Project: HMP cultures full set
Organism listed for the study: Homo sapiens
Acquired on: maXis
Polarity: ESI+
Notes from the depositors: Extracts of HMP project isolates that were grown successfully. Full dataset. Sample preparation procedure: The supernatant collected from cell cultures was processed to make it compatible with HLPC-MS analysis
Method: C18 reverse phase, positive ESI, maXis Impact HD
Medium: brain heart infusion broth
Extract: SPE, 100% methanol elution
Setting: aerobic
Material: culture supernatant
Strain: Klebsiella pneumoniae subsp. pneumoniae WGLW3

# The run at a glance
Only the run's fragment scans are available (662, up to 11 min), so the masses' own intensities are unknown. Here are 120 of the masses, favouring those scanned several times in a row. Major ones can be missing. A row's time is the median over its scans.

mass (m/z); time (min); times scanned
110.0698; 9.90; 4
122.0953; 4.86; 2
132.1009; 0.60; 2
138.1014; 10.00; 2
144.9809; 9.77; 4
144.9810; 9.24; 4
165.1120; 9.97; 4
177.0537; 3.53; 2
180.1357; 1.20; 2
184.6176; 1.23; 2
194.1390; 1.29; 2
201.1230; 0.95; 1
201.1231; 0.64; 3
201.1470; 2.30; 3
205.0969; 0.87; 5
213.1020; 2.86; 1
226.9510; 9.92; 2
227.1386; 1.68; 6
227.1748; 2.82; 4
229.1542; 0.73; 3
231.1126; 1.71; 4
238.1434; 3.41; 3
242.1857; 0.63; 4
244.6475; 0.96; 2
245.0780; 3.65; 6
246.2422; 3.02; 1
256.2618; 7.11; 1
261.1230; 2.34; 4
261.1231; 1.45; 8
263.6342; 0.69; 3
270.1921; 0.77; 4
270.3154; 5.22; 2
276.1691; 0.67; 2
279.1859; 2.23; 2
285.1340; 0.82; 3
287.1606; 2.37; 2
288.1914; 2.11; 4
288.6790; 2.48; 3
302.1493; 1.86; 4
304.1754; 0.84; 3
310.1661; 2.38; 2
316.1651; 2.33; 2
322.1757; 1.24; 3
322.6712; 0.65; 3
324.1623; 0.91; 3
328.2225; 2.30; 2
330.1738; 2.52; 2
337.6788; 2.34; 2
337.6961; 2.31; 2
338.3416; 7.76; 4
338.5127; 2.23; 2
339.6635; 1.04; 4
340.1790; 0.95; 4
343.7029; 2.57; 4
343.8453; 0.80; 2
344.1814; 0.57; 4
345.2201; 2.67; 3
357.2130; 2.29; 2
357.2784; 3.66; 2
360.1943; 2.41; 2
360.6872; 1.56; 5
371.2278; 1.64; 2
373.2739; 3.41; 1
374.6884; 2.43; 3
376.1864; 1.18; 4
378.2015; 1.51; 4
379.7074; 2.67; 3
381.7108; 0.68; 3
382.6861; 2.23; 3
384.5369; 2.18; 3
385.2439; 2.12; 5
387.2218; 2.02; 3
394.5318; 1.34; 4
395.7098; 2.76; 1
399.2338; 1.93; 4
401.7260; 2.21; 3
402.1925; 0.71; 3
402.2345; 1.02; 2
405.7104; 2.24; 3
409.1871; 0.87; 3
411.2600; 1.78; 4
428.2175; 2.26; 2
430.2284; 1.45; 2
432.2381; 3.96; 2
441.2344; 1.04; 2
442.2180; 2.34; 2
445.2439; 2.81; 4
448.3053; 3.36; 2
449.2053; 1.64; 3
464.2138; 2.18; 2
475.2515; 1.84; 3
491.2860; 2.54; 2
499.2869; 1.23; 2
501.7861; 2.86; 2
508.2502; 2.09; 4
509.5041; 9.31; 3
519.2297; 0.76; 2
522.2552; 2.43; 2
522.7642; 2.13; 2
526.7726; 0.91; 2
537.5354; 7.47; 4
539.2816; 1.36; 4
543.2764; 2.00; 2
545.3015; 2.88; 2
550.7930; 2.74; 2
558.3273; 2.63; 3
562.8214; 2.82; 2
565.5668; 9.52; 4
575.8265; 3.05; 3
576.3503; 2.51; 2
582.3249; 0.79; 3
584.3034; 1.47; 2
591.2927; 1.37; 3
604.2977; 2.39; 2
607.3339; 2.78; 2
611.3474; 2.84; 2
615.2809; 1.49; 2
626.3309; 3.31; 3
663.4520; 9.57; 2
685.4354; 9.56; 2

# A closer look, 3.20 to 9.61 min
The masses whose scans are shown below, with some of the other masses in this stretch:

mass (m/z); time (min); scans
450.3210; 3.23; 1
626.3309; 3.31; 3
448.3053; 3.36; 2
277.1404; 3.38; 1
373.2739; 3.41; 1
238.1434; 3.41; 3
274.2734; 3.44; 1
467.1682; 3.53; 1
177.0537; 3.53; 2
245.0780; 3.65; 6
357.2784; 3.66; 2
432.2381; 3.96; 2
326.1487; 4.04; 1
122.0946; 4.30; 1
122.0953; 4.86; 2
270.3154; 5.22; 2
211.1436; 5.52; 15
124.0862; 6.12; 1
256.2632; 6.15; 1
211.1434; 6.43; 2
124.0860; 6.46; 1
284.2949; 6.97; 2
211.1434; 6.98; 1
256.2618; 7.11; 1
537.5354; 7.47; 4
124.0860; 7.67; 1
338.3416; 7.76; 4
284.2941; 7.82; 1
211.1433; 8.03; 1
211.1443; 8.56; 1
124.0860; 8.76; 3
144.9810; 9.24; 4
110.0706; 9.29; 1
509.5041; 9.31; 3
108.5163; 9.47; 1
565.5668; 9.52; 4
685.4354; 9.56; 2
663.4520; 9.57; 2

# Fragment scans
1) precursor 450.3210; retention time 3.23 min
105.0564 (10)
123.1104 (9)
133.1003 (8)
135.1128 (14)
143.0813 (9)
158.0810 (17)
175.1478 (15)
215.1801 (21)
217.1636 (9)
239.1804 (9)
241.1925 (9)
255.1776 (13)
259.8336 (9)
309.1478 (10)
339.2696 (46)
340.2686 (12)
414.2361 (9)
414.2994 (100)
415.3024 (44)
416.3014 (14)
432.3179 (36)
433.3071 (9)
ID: Likely glycodeoxycholic acid, CC(CCC(=O)NCC(=O)O)C1CCC2C3CCC4CC(O)CCC4(C)C3CC(O)C12C or a close isomer (C26H43NO5, [M+H]+). Confidence 0.90. Class: Steroids and steroid derivatives.
Structure candidates for C26H43NO5 [M+H]+, most likely first: 0.34 glycodeoxycholic acid, CC(CCC(=O)NCC(=O)O)C1CCC2C3CCC4CC(O)CCC4(C)C3CC(O)C12C | 0.10 Glycohyodeoxycholic acid, CC(CCC(=O)NCC(=O)O)C1CCC2C3CC(O)C4CC(O)CCC4(C)C3CCC12C | 0.56 none of these
Fragment ions: 133.1003 = C10H13+ | 158.0810 = C7H12NO3+ | 175.1478 = C13H19+ | 215.1801 = C16H23+ | 239.1804 = C18H23+ | 241.1925 = C18H25+ | 339.2696 = C24H35O+ | 414.2994 = C26H40NO3+ (2 H2O lost)

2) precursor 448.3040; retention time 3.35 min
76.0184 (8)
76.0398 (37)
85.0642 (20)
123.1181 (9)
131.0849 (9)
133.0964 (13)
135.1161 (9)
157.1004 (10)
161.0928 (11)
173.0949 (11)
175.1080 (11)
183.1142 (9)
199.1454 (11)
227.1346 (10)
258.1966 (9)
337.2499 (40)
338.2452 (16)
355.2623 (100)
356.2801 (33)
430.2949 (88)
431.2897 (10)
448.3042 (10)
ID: C26H42NO5+; most likely C26H41NO5 as [M+H]+. No structure assigned. Confidence 0.84. Class: Steroids and steroid derivatives.
Structure candidates for C26H41NO5 [M+H]+, most likely first: 0.13 7-oxo-glycolithocholate, CC(CCC(=O)NCC(=O)O)C1CCC2C3C(=O)CC4CC(O)CCC4(C)C3CCC12C | 0.12 CC(CCC(=O)NCC(=O)O)C1CCC2C3CC(=O)C4CC(O)CCC4(C)C3CCC12C (in silico) | 0.75 none of these
Fragment ions: 76.0398 = C2H6NO2+ | 85.0642 = C5H9O+ | 131.0849 = C10H11+ | 135.1161 = C10H15+ | 157.1004 = C12H13+ | 173.0949 = C12H13O+ | 337.2499 = C24H33O+ | 338.2452 = C23H32NO+ | 355.2623 = C24H35O2+ (C2H7NO3 lost) | 356.2801 = C20H38NO4+ (C6H4O lost) | 430.2949 = C26H40NO4+ (H2O lost) | 448.3042 = C26H42NO5+ precursor

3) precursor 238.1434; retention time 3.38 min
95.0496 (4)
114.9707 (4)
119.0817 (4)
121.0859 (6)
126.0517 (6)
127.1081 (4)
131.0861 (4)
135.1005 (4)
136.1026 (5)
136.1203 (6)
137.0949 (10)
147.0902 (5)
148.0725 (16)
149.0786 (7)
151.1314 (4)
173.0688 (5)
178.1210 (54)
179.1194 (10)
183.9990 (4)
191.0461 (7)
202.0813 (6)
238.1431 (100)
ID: C13H20NO3+; most likely C13H19NO3 as [M+H]+. No structure assigned. Confidence 0.82.
Fragment ions: 95.0496 = C6H7O+ | 121.0859 = C5H13O3+ | 131.0861 = C10H11+ | 135.1005 = C6H15O3+ | 137.0949 = C9H13O+ | 178.1210 = C11H16NO+ (C2H4O2 lost) | 238.1431 = C13H20NO3+ precursor

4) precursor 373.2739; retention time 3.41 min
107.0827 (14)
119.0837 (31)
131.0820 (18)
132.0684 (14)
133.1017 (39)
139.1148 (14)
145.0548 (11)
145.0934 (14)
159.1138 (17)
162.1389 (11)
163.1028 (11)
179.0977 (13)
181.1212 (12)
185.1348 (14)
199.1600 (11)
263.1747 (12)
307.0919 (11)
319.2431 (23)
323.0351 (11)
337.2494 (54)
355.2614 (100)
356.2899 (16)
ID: Composition C24H37O3+; not identified further.

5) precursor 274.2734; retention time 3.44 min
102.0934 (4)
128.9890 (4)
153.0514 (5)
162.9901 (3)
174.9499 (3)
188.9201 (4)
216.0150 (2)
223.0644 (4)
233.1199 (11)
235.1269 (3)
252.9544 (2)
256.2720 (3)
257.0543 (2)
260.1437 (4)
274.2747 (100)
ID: Tentative composition C16H36NO2+.

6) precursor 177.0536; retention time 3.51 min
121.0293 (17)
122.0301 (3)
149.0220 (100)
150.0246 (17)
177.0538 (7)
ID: Composition C10H9O3+; not identified further. A better scan would help confirm this. Confidence 0.91.
Structure candidates for C10H10O4 [M+H-H2O]+, most likely first: 0.29 Monoethyl phthalate, CCOC(=O)c1ccccc1C(=O)O | 0.71 none of these
Fragment ions: 149.0220 = C8H5O3+ (C2H4 lost) | 177.0538 = C10H9O3+ precursor

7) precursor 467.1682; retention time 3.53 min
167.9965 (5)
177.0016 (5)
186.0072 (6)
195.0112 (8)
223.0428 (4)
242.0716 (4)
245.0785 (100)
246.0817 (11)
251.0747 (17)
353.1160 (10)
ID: Likely metal adduct ion. Confidence 0.59.

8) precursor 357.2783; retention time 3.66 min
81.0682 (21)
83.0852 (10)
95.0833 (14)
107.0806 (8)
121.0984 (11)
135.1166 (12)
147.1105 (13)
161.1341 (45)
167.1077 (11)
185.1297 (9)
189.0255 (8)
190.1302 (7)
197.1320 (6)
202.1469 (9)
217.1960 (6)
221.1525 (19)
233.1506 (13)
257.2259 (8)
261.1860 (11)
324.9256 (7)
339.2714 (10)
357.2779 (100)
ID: Tentative composition C24H37O2+.

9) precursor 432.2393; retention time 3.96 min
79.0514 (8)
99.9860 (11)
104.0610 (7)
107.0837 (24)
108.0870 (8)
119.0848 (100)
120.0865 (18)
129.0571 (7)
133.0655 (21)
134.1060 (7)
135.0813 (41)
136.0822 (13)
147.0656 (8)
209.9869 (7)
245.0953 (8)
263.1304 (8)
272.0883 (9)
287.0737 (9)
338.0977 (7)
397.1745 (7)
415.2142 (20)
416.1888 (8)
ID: Composition C24H34NO6+; not identified further. A better scan would help confirm this.

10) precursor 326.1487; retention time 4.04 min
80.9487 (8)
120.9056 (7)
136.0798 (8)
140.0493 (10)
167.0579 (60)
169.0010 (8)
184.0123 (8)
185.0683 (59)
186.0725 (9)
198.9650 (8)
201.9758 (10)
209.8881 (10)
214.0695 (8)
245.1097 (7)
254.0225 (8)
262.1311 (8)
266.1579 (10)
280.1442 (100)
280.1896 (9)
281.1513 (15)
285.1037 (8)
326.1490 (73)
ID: C18H20N3O3+; most likely C18H19N3O3 as [M+H]+. No structure assigned. A better scan would help confirm this. Confidence 0.77.
Fragment ions: 140.0493 = C10H6N+ | 167.0579 = C8H9NO3+• | 280.1442 = C17H18N3O+ (CH2O2 lost) | 281.1513 = C17H19N3O+• | 326.1490 = C18H20N3O3+ precursor

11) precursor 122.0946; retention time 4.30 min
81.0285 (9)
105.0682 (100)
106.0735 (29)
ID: Tentative composition C6H13NNa+. Confidence 0.60.
Structure candidates for C6H13N [M+Na]+, most likely first: 0.14 N-methylpiperidine, CN1CCCCC1 | 0.86 none of these

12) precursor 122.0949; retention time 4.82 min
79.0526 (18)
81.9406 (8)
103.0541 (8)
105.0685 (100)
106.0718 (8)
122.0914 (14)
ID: Neutral losses: NH3 to 105.0685. Formula: undetermined. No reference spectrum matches.

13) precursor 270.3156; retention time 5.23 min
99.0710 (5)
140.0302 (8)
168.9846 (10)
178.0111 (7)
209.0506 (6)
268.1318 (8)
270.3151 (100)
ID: Tentative composition C18H40N+.

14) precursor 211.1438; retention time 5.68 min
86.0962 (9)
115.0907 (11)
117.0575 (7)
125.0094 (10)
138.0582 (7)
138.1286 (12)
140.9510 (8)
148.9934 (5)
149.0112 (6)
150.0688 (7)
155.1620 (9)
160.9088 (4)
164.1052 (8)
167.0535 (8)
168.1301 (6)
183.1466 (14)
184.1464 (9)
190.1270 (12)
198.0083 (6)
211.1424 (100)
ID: Tentative composition C11H19N2O2+.

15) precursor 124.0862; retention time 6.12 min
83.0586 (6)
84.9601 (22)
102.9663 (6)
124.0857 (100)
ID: Composition C6H10N3+; not identified further. A better scan would help confirm this.

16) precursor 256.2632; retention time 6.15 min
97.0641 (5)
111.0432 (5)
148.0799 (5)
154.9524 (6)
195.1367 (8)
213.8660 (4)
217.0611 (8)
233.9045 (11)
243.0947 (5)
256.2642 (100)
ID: Tentative composition C16H34NO+.

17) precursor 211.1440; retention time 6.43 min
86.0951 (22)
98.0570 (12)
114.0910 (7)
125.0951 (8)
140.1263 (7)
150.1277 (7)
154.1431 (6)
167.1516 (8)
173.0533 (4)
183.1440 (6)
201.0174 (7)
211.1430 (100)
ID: C11H19N2O2+; most likely C11H18N2O2 as [M+H]+. No structure assigned.

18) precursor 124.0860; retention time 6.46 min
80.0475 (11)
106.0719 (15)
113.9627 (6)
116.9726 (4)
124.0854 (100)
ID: Tentative composition C6H10N3+. A better scan would help confirm this.

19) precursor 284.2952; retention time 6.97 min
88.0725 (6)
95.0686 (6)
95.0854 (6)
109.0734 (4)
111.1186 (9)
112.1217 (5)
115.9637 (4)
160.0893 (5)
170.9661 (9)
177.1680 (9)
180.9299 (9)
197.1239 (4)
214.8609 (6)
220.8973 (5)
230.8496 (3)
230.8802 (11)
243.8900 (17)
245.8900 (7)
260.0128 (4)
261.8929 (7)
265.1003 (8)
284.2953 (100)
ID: Tentative composition C18H38NO+.

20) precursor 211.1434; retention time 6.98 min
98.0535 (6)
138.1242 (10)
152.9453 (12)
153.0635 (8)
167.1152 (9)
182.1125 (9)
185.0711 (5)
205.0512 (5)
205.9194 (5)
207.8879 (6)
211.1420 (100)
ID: Tentative composition C11H19N2O2+.

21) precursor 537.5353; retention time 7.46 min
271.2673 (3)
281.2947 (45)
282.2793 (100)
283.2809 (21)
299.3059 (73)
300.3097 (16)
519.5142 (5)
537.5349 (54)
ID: [M+H]+ of C34H68N2O2; a weak lead is N-[2-(hexadecanoylamino)ethyl]hexadecanamide, CCCCCCCCCCCCCCCC(=O)NCCNC(=O)CCCCCCCCCCCCCCC or something close to it. Confidence 0.63. Class: Fatty Acyls. A better scan would help confirm this.
Fragment ions: 281.2947 = C18H37N2+ | 282.2793 = C18H36NO+ | 299.3059 = C18H39N2O+ | 537.5349 = C34H69N2O2+ precursor

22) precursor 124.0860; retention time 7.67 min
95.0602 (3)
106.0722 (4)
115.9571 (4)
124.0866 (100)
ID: Composition C6H10N3+; not identified further. A better scan would help confirm this.

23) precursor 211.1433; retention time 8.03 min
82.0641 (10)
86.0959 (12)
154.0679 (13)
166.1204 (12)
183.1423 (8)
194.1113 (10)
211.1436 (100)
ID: C11H19N2O2+; most likely C11H18N2O2 as [M+H]+. No structure assigned.

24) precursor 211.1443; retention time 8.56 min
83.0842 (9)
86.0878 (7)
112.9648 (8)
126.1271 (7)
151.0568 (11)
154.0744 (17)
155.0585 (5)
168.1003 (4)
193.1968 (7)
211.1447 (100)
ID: C11H19N2O2+; most likely C11H18N2O2 as [M+H]+. No structure assigned.

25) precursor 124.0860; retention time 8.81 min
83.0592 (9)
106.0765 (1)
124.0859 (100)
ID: Composition C6H10N3+; not identified further. A better scan would help confirm this. Confidence 0.92.
Fragment ions: 83.0592 = C4H7N2+ (C2H3N lost) | 124.0859 = C6H10N3+ precursor

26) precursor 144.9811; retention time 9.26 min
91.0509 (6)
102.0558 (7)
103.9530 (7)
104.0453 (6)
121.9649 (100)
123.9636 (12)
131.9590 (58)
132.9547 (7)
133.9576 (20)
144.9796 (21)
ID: Likely inorganic or metal-containing ion. Confidence 0.80.

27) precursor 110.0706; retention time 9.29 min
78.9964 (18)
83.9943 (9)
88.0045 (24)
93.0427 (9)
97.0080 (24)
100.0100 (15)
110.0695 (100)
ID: Tentative composition C5H8N3+. A better scan would help confirm this.

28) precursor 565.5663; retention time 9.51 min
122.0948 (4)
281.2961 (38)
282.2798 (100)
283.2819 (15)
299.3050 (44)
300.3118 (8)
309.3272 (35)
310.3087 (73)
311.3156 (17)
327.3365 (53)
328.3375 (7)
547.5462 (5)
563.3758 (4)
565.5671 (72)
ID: Likely N-[2-(hexadecanoylamino)ethyl]octadecanamide, CCCCCCCCCCCCCCCCCC(=O)NCCNC(=O)CCCCCCCCCCCCCCC or a close isomer (C36H72N2O2, [M+H]+). Confidence 0.72.
Fragment ions: 281.2961 = C18H37N2+ | 282.2798 = C18H36NO+ | 299.3050 = C18H39N2O+ | 309.3272 = C20H41N2+ | 310.3087 = C20H40NO+ | 327.3365 = C20H43N2O+ | 565.5671 = C36H73N2O2+ precursor

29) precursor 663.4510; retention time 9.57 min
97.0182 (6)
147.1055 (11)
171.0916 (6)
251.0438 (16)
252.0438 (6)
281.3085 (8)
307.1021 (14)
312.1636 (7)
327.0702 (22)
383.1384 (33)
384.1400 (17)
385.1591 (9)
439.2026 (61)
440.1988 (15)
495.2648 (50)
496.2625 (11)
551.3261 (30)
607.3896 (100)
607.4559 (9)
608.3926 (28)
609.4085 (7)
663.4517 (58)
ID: [M+H]+ of C42H63O4P, probably Tris(2,4-di-tert-butylphenyl)phosphate, CC(C)(C)c1ccc(OP(=O)(Oc2ccc(C(C)(C)C)cc2C(C)(C)C)Oc2ccc(C(C)(C)C)cc2C(C)(C)C)c(C(C)(C)C)c1. Confidence 0.79. Class: Organic phosphoric acids and derivatives.
Structure candidates for C42H63O4P [M+H]+, most likely first: 0.79 Tris(2,4-di-tert-butylphenyl)phosphate, CC(C)(C)c1ccc(OP(=O)(Oc2ccc(C(C)(C)C)cc2C(C)(C)C)Oc2ccc(C(C)(C)C)cc2C(C)(C)C)c(C(C)(C)C)c1 | 0.21 none of these
Fragment ions: 383.1384 = C22H24O4P+ | 439.2026 = C26H32O4P+ | 495.2648 = C30H40O4P+ | 551.3261 = C34H48O4P+ | 607.3896 = C38H56O4P+ (C4H8 lost) | 609.4085 = C38H58O4P+ (C4H6 lost) | 663.4517 = C42H64O4P+ precursor

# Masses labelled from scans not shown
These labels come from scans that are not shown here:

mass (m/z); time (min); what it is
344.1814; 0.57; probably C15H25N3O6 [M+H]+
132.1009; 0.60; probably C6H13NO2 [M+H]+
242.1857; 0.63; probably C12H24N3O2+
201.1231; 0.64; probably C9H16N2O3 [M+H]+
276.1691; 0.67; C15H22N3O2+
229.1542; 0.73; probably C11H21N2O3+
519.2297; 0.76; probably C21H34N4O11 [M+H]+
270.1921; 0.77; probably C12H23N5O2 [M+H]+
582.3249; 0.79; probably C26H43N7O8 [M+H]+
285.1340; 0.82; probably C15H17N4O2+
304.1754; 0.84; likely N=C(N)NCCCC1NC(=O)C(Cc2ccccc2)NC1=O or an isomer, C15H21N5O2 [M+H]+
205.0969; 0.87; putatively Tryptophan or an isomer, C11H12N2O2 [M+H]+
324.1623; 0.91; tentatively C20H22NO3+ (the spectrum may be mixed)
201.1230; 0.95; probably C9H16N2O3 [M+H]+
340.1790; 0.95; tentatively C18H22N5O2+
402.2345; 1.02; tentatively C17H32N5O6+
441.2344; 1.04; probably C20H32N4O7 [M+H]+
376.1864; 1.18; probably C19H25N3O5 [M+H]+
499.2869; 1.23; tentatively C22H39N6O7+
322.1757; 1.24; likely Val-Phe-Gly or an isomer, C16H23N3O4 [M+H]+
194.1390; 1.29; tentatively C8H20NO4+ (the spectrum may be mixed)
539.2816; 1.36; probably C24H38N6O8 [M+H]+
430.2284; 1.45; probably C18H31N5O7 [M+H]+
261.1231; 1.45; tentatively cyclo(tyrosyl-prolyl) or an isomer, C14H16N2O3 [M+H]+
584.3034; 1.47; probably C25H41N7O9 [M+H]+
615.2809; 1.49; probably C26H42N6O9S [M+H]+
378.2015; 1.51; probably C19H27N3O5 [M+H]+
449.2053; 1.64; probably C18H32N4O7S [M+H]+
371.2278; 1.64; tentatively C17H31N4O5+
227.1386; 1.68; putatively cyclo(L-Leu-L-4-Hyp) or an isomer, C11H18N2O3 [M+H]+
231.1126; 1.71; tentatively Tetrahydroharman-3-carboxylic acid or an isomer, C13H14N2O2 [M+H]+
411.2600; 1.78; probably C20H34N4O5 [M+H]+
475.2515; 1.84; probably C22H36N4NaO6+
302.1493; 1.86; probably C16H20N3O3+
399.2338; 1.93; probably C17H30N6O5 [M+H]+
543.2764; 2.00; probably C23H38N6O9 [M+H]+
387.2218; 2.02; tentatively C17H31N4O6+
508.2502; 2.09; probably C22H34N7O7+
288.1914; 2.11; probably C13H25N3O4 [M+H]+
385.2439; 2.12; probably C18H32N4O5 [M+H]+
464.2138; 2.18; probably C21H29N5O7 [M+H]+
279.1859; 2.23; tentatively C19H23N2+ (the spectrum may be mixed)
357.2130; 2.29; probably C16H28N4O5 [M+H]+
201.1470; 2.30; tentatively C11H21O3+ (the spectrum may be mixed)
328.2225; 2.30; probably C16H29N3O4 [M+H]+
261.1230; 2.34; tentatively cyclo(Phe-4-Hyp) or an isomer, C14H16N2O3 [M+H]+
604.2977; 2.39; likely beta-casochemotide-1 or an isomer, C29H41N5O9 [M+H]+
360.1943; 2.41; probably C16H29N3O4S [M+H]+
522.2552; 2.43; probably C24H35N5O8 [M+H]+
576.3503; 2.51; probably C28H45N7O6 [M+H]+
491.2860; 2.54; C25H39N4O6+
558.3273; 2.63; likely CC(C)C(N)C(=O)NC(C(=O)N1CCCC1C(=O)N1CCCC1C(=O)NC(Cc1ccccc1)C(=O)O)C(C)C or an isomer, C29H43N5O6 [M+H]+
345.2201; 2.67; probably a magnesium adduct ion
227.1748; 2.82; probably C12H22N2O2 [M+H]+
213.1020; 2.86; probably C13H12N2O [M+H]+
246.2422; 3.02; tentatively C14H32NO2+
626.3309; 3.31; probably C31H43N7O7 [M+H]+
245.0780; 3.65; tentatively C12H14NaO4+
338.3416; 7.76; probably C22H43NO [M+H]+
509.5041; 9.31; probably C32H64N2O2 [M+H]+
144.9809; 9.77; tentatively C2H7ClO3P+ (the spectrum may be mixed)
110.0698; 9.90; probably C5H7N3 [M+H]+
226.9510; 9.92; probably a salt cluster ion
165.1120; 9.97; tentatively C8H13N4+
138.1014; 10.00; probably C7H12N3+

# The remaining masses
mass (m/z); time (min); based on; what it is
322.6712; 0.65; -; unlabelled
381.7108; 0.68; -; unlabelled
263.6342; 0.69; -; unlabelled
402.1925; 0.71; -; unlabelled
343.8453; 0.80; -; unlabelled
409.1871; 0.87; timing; probably [2M+H]+ of the molecule that gives 205.0969 (putatively Tryptophan or an isomer)
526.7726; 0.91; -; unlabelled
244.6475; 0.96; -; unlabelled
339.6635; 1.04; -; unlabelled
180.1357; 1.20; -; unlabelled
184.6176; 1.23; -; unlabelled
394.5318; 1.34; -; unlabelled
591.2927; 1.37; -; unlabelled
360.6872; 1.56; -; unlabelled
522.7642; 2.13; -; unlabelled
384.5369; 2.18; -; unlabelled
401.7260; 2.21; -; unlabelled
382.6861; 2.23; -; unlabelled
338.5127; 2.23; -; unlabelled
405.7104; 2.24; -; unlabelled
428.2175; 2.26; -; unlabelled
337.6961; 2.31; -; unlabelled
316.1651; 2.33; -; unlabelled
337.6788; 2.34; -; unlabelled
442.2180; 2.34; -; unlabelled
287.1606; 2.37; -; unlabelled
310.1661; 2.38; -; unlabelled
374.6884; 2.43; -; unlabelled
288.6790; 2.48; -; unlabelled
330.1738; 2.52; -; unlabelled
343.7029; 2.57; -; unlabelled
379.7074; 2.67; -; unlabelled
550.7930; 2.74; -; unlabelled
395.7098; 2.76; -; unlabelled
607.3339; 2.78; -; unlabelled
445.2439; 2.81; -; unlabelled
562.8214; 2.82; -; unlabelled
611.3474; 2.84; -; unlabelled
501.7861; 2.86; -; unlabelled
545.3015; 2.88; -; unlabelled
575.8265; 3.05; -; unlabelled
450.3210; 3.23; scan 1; likely glycodeoxycholic acid or an isomer, C26H43NO5 [M+H]+
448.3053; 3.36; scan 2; probably C26H41NO5 [M+H]+
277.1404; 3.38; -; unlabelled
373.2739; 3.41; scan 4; probably C24H37O3+
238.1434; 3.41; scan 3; probably C13H19NO3 [M+H]+
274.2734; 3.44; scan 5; tentatively C16H36NO2+
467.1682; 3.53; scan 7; probably a metal adduct ion
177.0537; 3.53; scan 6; probably C10H9O3+
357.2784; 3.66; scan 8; tentatively C24H37O2+
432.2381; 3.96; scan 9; probably C24H34NO6+
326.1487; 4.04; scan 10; probably C18H19N3O3 [M+H]+
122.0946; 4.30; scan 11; tentatively C6H13NNa+
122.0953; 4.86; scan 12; unlabelled
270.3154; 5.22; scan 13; tentatively C18H40N+
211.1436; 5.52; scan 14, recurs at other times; tentatively C11H19N2O2+ (perhaps background, or a peak's tail)
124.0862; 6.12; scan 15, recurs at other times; probably C6H10N3+ (perhaps background, or a peak's tail)
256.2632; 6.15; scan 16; tentatively C16H34NO+
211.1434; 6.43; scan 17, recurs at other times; probably C11H18N2O2 [M+H]+ (perhaps background, or a peak's tail)
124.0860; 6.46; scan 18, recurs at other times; tentatively C6H10N3+ (perhaps background, or a peak's tail)
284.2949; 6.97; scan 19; tentatively C18H38NO+
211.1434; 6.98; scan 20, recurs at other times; tentatively C11H19N2O2+ (perhaps background, or a peak's tail)
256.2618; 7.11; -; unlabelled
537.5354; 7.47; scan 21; tentatively N-[2-(hexadecanoylamino)ethyl]hexadecanamide or an isomer, C34H68N2O2 [M+H]+, usually a lab contaminant
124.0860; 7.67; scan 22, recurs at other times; probably C6H10N3+ (perhaps background, or a peak's tail)
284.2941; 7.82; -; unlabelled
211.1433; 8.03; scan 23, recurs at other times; probably C11H18N2O2 [M+H]+ (perhaps background, or a peak's tail)
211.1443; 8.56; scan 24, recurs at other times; probably C11H18N2O2 [M+H]+ (perhaps background, or a peak's tail)
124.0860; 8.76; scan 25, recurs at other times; probably C6H10N3+ (perhaps background, or a peak's tail)
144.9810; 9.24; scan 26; probably an inorganic or metal-containing ion
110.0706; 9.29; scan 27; tentatively C5H8N3+
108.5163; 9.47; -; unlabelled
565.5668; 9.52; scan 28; likely N-[2-(hexadecanoylamino)ethyl]octadecanamide or an isomer, C36H72N2O2 [M+H]+, usually a lab contaminant
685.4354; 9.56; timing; probably [M+Na]+ of the molecule that gives 663.4520 (likely Tris(2,4-di-tert-butylphenyl)phosphate), usually a lab contaminant
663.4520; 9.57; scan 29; likely Tris(2,4-di-tert-butylphenyl)phosphate, C42H63O4P [M+H]+, usually a lab contaminant

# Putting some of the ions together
- At 0.87 min, 2 masses probably come from one molecule, putatively Tryptophan or an isomer (C11H12N2O2): 205.0969 [M+H]+ and 409.1871 [2M+H]+.
- At 9.57 min, 2 masses probably come from one molecule, likely Tris(2,4-di-tert-butylphenyl)phosphate (C42H63O4P), usually a lab contaminant: 663.4520 [M+H]+ and 685.4354 [M+Na]+.